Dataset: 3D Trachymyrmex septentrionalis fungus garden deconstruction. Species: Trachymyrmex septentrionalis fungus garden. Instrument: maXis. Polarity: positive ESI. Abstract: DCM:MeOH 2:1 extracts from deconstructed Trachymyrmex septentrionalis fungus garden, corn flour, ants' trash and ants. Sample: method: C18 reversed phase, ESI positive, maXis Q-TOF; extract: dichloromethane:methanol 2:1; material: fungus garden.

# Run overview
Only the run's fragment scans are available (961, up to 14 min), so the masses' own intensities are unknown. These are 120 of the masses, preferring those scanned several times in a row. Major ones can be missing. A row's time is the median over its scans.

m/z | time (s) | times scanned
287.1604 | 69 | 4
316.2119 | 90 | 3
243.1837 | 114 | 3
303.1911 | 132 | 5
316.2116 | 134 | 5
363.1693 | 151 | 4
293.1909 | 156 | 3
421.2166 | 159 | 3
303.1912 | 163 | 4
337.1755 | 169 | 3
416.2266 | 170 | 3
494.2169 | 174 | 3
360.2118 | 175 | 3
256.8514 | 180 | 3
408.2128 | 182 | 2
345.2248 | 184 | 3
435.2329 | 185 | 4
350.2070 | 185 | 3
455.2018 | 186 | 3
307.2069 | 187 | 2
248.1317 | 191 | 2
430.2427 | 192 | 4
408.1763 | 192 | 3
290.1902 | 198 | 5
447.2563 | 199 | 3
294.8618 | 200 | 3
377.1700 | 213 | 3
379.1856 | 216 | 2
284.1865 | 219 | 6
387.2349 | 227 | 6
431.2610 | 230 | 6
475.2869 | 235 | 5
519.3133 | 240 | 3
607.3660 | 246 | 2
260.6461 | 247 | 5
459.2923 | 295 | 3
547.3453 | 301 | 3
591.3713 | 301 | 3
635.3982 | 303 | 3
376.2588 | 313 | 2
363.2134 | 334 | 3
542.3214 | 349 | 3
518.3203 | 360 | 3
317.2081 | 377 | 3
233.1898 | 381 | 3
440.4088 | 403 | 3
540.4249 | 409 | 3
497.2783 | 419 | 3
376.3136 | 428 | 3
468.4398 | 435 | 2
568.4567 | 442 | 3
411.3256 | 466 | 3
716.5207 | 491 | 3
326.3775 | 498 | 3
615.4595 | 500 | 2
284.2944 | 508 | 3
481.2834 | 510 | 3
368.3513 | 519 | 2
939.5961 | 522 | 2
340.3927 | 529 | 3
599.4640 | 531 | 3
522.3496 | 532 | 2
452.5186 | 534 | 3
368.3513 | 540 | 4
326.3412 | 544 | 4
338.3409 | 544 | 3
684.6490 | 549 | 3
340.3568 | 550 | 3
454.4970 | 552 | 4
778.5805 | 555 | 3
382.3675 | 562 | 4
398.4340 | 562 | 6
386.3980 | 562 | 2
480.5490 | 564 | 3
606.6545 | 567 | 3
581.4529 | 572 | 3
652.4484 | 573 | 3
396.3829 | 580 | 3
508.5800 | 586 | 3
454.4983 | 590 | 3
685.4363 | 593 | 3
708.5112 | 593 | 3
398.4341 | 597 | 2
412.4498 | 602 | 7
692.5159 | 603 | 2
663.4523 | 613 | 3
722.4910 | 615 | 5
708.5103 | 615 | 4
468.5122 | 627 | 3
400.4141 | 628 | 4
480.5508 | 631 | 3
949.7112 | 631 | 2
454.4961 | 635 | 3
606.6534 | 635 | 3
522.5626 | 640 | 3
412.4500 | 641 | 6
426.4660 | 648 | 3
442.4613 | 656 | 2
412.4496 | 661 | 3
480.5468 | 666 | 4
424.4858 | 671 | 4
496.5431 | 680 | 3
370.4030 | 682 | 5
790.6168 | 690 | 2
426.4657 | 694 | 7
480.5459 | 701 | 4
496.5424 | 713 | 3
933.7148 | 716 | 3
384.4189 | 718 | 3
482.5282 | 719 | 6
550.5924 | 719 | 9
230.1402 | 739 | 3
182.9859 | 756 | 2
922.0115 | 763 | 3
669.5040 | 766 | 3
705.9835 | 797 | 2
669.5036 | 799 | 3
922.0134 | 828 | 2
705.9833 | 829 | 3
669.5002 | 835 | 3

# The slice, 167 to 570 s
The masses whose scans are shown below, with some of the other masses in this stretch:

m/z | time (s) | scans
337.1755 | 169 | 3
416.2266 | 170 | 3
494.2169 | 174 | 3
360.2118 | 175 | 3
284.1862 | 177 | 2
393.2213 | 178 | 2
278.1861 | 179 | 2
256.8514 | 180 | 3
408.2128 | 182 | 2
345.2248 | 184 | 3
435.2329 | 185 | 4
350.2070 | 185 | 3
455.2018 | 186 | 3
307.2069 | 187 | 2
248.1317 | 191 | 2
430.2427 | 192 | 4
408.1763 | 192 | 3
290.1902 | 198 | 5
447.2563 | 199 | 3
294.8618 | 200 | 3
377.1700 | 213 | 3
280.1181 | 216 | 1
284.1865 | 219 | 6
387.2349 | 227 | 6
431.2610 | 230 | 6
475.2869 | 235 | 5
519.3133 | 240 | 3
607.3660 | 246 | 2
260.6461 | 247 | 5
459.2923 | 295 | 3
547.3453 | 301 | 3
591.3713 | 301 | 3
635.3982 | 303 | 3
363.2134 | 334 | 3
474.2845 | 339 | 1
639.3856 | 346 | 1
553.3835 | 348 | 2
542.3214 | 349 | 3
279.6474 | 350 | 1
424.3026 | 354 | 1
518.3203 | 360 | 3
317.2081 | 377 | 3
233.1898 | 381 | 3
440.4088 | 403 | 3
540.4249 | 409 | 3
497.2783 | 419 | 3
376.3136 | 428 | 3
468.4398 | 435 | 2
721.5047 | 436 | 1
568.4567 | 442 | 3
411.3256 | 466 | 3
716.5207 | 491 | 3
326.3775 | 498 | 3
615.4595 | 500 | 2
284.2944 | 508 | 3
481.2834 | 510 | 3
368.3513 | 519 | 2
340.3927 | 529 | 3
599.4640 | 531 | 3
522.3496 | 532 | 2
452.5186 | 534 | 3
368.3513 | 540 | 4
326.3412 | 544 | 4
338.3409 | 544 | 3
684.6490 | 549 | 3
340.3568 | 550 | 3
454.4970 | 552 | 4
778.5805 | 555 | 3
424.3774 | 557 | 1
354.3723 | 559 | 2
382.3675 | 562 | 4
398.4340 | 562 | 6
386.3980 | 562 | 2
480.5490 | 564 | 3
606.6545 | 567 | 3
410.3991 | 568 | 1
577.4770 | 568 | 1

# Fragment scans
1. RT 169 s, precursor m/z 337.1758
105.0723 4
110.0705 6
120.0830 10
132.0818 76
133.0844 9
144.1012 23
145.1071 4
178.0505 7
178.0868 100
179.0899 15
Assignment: Likely formula C17H24N2O5 ([M+H]+, ion C17H25N2O5+). Likely class: Carboxylic acids and derivatives. A better scan would help confirm this.
Structure candidates for C17H24N2O5 [M+H]+, most likely first: 0.31 CC(C)CC(NC(=O)C(Cc1ccccc1)NCC(=O)O)C(=O)O; 0.69 something else
Peaks: m/z 178.0868 C10H12NO2+; m/z 178.0505 C9H8NO3+; m/z 132.0818 C9H10N+

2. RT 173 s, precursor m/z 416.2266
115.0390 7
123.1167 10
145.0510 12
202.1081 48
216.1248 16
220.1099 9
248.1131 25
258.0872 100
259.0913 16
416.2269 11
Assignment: The ion is C20H34NO8+. A better scan would help confirm this.

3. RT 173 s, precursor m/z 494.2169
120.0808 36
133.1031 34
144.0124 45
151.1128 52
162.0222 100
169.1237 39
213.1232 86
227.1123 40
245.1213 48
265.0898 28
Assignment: Likely formula C20H35N3O9S ([M+H]+, ion C20H36N3O9S+). A better scan would help confirm this.
Peaks: m/z 265.0898 C14H17O3S+; m/z 245.1213 C12H21O3S+; m/z 213.1232 C10H17N2O3+; m/z 169.1237 C10H17O2+; m/z 162.0222 C5H8NO3S+; m/z 151.1128 C10H15O+; m/z 144.0124 C5H6NO2S+; m/z 120.0808 C8H10N+

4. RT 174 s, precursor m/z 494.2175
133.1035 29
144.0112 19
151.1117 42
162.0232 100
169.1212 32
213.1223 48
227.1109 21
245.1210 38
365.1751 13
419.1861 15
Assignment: Likely formula C20H35N3O9S ([M+H]+, ion C20H36N3O9S+).
Peaks: m/z 419.1861 C18H31N2O7S+ (loss of C2H5NO2); m/z 365.1751 C15H29N2O6S+; m/z 245.1210 C12H21O3S+; m/z 227.1109 C12H19O2S+; m/z 162.0232 C5H8NO3S+; m/z 151.1117 C10H15O+; m/z 144.0112 C5H6NO2S+

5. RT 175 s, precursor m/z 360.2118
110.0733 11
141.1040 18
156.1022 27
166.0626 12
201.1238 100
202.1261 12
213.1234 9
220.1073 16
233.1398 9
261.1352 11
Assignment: Likely formula C16H29N3O6 ([M+H]+, ion C16H30N3O6+).
Peaks: m/z 261.1352 C12H21O6+ (loss of C4H9N3); m/z 233.1398 C11H21O5+; m/z 213.1234 C10H17N2O3+; m/z 201.1238 C9H17N2O3+; m/z 166.0626 C7H8N3O2+; m/z 156.1022 C8H14NO2+

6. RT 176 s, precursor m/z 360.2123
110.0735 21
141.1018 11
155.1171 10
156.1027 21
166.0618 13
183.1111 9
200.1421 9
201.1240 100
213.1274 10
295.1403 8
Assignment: Likely formula C16H29N3O6 ([M+H]+, ion C16H30N3O6+).
Peaks: m/z 213.1274 C15H17O+; m/z 201.1240 C9H17N2O3+; m/z 166.0618 C7H8N3O2+; m/z 156.1027 C8H14NO2+; m/z 141.1018 C7H13N2O+

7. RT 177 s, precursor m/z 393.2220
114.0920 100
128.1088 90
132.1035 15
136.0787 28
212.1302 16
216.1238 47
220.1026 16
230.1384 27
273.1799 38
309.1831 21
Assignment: Fragments with one fitting formula: 132.1035 C6H14NO2+.

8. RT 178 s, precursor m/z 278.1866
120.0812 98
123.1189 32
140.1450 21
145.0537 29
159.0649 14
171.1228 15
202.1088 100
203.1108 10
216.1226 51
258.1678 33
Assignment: Fragments with one fitting formula: 140.1450 C9H18N+, 120.0812 C8H10N+.

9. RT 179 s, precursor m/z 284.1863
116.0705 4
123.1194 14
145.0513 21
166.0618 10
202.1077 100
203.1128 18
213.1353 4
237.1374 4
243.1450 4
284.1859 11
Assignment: Tentative composition C15H26NO4+. A better scan would help confirm this.
Peaks: m/z 284.1859 C15H26NO4+ precursor; m/z 202.1077 C9H16NO4+ (loss of C6H10)

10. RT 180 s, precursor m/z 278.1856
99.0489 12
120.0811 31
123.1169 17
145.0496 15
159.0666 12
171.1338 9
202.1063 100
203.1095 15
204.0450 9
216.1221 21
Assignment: Fragments with one fitting formula: 123.1169 C9H15+, 120.0811 C8H10N+.

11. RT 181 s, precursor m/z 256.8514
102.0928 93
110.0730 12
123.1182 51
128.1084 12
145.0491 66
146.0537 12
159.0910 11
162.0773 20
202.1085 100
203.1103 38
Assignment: Not annotated.

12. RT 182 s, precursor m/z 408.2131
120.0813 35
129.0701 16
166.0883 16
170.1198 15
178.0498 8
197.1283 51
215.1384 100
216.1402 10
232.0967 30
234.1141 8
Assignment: [M+H]+ of C20H29N3O6; a weak lead is Glu-Ile-Phe, CCC(C)C(NC(=O)C(N)CCC(=O)O)C(=O)NC(Cc1ccccc1)C(=O)O or something close to it. Likely class: Polypeptides.
Structure candidates for C20H29N3O6 [M+H]+, most likely first: 0.23 Glu-Ile-Phe, CCC(C)C(NC(=O)C(N)CCC(=O)O)C(=O)NC(Cc1ccccc1)C(=O)O; 0.05 Glu-Leu-Phe, CC(C)CC(NC(=O)C(N)CCC(=O)O)C(=O)NC(Cc1ccccc1)C(=O)O; 0.72 something else
Peaks: m/z 234.1141 C13H16NO3+; m/z 232.0967 C13H14NO3+; m/z 215.1384 C10H19N2O3+; m/z 197.1283 C10H17N2O2+; m/z 178.0498 C9H8NO3+; m/z 129.0701 C10H9+; m/z 120.0813 C8H10N+

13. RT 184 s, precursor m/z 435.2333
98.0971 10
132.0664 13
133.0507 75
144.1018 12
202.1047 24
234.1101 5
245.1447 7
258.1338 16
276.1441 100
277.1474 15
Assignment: Fragments with one fitting formula: 132.0664 C5H10NO3+, 98.0971 C6H12N+.

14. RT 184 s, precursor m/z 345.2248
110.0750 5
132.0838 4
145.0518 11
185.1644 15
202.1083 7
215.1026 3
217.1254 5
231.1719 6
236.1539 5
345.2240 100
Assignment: No annotation.

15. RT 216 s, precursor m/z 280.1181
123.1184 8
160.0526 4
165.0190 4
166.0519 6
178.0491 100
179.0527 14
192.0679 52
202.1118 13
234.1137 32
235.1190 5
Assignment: The ion is C14H18NO5+. A better scan would help confirm this.

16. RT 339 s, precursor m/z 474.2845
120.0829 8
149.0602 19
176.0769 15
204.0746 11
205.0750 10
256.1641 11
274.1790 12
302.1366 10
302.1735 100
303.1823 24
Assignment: Tentative composition C27H40NO6+.
Peaks: m/z 303.1823 C15H27O6+; m/z 149.0602 C9H9O2+

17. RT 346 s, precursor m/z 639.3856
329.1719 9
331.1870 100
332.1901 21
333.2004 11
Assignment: Formula candidates: C31H60O11P+ 0.13.

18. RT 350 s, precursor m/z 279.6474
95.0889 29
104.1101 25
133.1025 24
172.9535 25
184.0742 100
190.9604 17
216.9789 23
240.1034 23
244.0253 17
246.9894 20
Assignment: Unknown.

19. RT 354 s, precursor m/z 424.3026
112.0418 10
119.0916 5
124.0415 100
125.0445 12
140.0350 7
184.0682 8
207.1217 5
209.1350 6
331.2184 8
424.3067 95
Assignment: Tentative composition C24H42NO5+. A better scan would help confirm this. Some main peaks are unassigned, so the spectrum may be mixed.

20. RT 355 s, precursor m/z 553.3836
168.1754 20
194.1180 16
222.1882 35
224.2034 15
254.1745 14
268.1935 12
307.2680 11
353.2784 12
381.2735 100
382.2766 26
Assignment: Fragments with one fitting formula: 168.1754 C11H22N+.

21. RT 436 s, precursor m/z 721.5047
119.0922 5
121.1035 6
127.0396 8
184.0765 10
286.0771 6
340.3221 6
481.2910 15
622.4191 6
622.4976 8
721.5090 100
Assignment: Unassigned.

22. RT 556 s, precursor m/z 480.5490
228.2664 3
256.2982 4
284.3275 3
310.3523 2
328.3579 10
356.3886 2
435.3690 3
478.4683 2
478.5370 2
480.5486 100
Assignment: Tentative composition C33H70N+.

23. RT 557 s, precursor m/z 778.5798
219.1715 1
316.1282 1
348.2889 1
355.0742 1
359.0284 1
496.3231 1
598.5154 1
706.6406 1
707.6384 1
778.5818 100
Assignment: Tentatively the lipid HexCer 37:2;O3 (C43H81NO9, [M+Na]+). A better scan would help confirm this.
Peaks: m/z 778.5818 C43H81NNaO9+ precursor; m/z 598.5154 C37H69NNaO3+; m/z 496.3231 C25H47NNaO7+; m/z 219.1715 C13H24NaO+

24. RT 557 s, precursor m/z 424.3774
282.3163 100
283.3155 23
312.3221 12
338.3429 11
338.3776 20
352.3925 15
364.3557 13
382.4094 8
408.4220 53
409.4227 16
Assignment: Tentative composition C26H50NO3+.

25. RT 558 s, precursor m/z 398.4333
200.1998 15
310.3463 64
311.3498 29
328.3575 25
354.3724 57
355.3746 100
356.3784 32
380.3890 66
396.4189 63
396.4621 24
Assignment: Tentative composition C26H56NO+. A better scan would help confirm this.

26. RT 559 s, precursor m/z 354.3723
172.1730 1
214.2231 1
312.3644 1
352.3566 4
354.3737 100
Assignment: Likely formula C23H47NO ([M+H]+, ion C23H48NO+).

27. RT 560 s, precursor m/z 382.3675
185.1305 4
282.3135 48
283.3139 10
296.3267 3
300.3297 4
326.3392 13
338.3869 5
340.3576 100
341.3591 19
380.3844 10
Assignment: The ion is C24H48NO2+. A better scan would help confirm this.

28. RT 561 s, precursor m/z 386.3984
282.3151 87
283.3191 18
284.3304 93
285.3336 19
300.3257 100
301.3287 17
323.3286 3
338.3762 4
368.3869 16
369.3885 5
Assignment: Likely formula C24H51NO2 ([M+H]+, ion C24H52NO2+).
Peaks: m/z 300.3257 C19H42NO+ (loss of C5H10O); m/z 284.3304 C19H42N+; m/z 282.3151 C19H40N+

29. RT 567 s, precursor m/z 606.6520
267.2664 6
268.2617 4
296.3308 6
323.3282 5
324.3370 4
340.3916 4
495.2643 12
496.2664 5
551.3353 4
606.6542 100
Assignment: Unassigned.

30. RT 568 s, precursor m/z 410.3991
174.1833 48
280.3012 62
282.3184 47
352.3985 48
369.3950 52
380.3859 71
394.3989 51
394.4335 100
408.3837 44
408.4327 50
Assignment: No annotation.

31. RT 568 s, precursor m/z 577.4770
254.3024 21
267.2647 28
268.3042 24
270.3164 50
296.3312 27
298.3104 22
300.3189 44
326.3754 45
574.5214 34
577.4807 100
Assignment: No annotation.

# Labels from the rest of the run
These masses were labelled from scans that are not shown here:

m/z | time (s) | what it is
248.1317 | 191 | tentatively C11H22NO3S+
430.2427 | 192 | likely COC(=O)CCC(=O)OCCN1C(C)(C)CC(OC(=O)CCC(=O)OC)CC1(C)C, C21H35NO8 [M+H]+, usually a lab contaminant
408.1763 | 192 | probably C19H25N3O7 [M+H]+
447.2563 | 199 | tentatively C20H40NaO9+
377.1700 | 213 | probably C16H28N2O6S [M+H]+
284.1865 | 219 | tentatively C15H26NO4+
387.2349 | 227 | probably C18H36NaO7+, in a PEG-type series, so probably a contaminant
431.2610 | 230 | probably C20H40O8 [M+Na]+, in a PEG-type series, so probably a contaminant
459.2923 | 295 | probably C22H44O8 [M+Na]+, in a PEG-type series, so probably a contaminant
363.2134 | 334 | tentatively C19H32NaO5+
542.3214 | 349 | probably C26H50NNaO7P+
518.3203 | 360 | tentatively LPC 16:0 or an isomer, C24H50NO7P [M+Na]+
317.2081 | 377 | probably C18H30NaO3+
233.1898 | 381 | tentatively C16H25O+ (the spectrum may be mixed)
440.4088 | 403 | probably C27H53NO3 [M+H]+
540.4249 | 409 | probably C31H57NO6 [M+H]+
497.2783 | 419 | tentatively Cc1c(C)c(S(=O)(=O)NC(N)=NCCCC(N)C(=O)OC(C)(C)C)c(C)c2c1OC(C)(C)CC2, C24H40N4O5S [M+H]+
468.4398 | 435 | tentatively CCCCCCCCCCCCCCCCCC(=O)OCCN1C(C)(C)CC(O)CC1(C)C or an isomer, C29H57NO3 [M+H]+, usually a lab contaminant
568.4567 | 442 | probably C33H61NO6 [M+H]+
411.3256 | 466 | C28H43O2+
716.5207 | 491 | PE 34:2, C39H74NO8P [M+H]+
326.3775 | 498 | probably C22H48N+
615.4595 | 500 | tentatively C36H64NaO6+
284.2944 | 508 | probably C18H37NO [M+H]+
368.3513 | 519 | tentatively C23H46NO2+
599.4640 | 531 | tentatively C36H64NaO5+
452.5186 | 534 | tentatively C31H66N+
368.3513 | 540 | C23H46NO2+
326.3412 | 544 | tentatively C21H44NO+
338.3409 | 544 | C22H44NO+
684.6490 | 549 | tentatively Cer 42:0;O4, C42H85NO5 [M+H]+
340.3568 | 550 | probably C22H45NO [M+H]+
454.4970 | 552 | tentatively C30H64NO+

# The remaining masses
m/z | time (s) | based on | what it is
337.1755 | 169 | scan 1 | probably C17H24N2O5 [M+H]+
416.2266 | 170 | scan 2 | probably C20H34NO8+
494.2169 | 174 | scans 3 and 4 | probably C20H35N3O9S [M+H]+
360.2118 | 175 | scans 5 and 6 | probably C16H29N3O6 [M+H]+
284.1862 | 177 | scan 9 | tentatively C15H26NO4+
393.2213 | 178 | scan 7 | unlabelled
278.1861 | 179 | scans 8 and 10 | unlabelled
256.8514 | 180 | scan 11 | unlabelled
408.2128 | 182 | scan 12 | tentatively Glu-Ile-Phe or an isomer, C20H29N3O6 [M+H]+
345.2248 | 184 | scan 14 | unlabelled
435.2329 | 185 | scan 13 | unlabelled
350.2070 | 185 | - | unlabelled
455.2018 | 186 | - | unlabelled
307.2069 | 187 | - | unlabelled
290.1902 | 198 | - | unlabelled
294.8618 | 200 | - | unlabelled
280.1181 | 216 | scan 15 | probably C14H18NO5+
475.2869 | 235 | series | probably an ethoxylated polymer, one of a series with steps of C2H4O
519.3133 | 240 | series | probably an ethoxylated polymer, one of a series with steps of C2H4O
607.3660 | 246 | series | probably an ethoxylated polymer, one of a series with steps of C2H4O
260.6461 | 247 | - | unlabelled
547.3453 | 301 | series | probably an ethoxylated polymer, one of a series with steps of C2H4O
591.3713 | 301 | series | probably an ethoxylated polymer, one of a series with steps of C2H4O
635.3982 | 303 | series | probably an ethoxylated polymer, one of a series with steps of C2H4O
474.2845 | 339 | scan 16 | tentatively C27H40NO6+
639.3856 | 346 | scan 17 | unlabelled
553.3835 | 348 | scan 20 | unlabelled
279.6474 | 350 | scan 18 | unlabelled
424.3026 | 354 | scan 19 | tentatively C24H42NO5+ (the spectrum may be mixed)
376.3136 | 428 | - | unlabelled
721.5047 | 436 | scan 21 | unlabelled
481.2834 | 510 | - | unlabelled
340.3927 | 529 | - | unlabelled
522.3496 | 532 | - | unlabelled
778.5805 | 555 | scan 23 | tentatively HexCer 37:2;O3, C43H81NO9 [M+Na]+
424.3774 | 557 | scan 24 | tentatively C26H50NO3+
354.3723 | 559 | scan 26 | probably C23H47NO [M+H]+
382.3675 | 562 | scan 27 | probably C24H48NO2+
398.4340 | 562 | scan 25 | tentatively C26H56NO+
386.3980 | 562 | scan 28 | probably C24H51NO2 [M+H]+
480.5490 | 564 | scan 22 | tentatively C33H70N+
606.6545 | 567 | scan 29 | unlabelled
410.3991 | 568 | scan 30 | unlabelled
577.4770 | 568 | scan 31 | unlabelled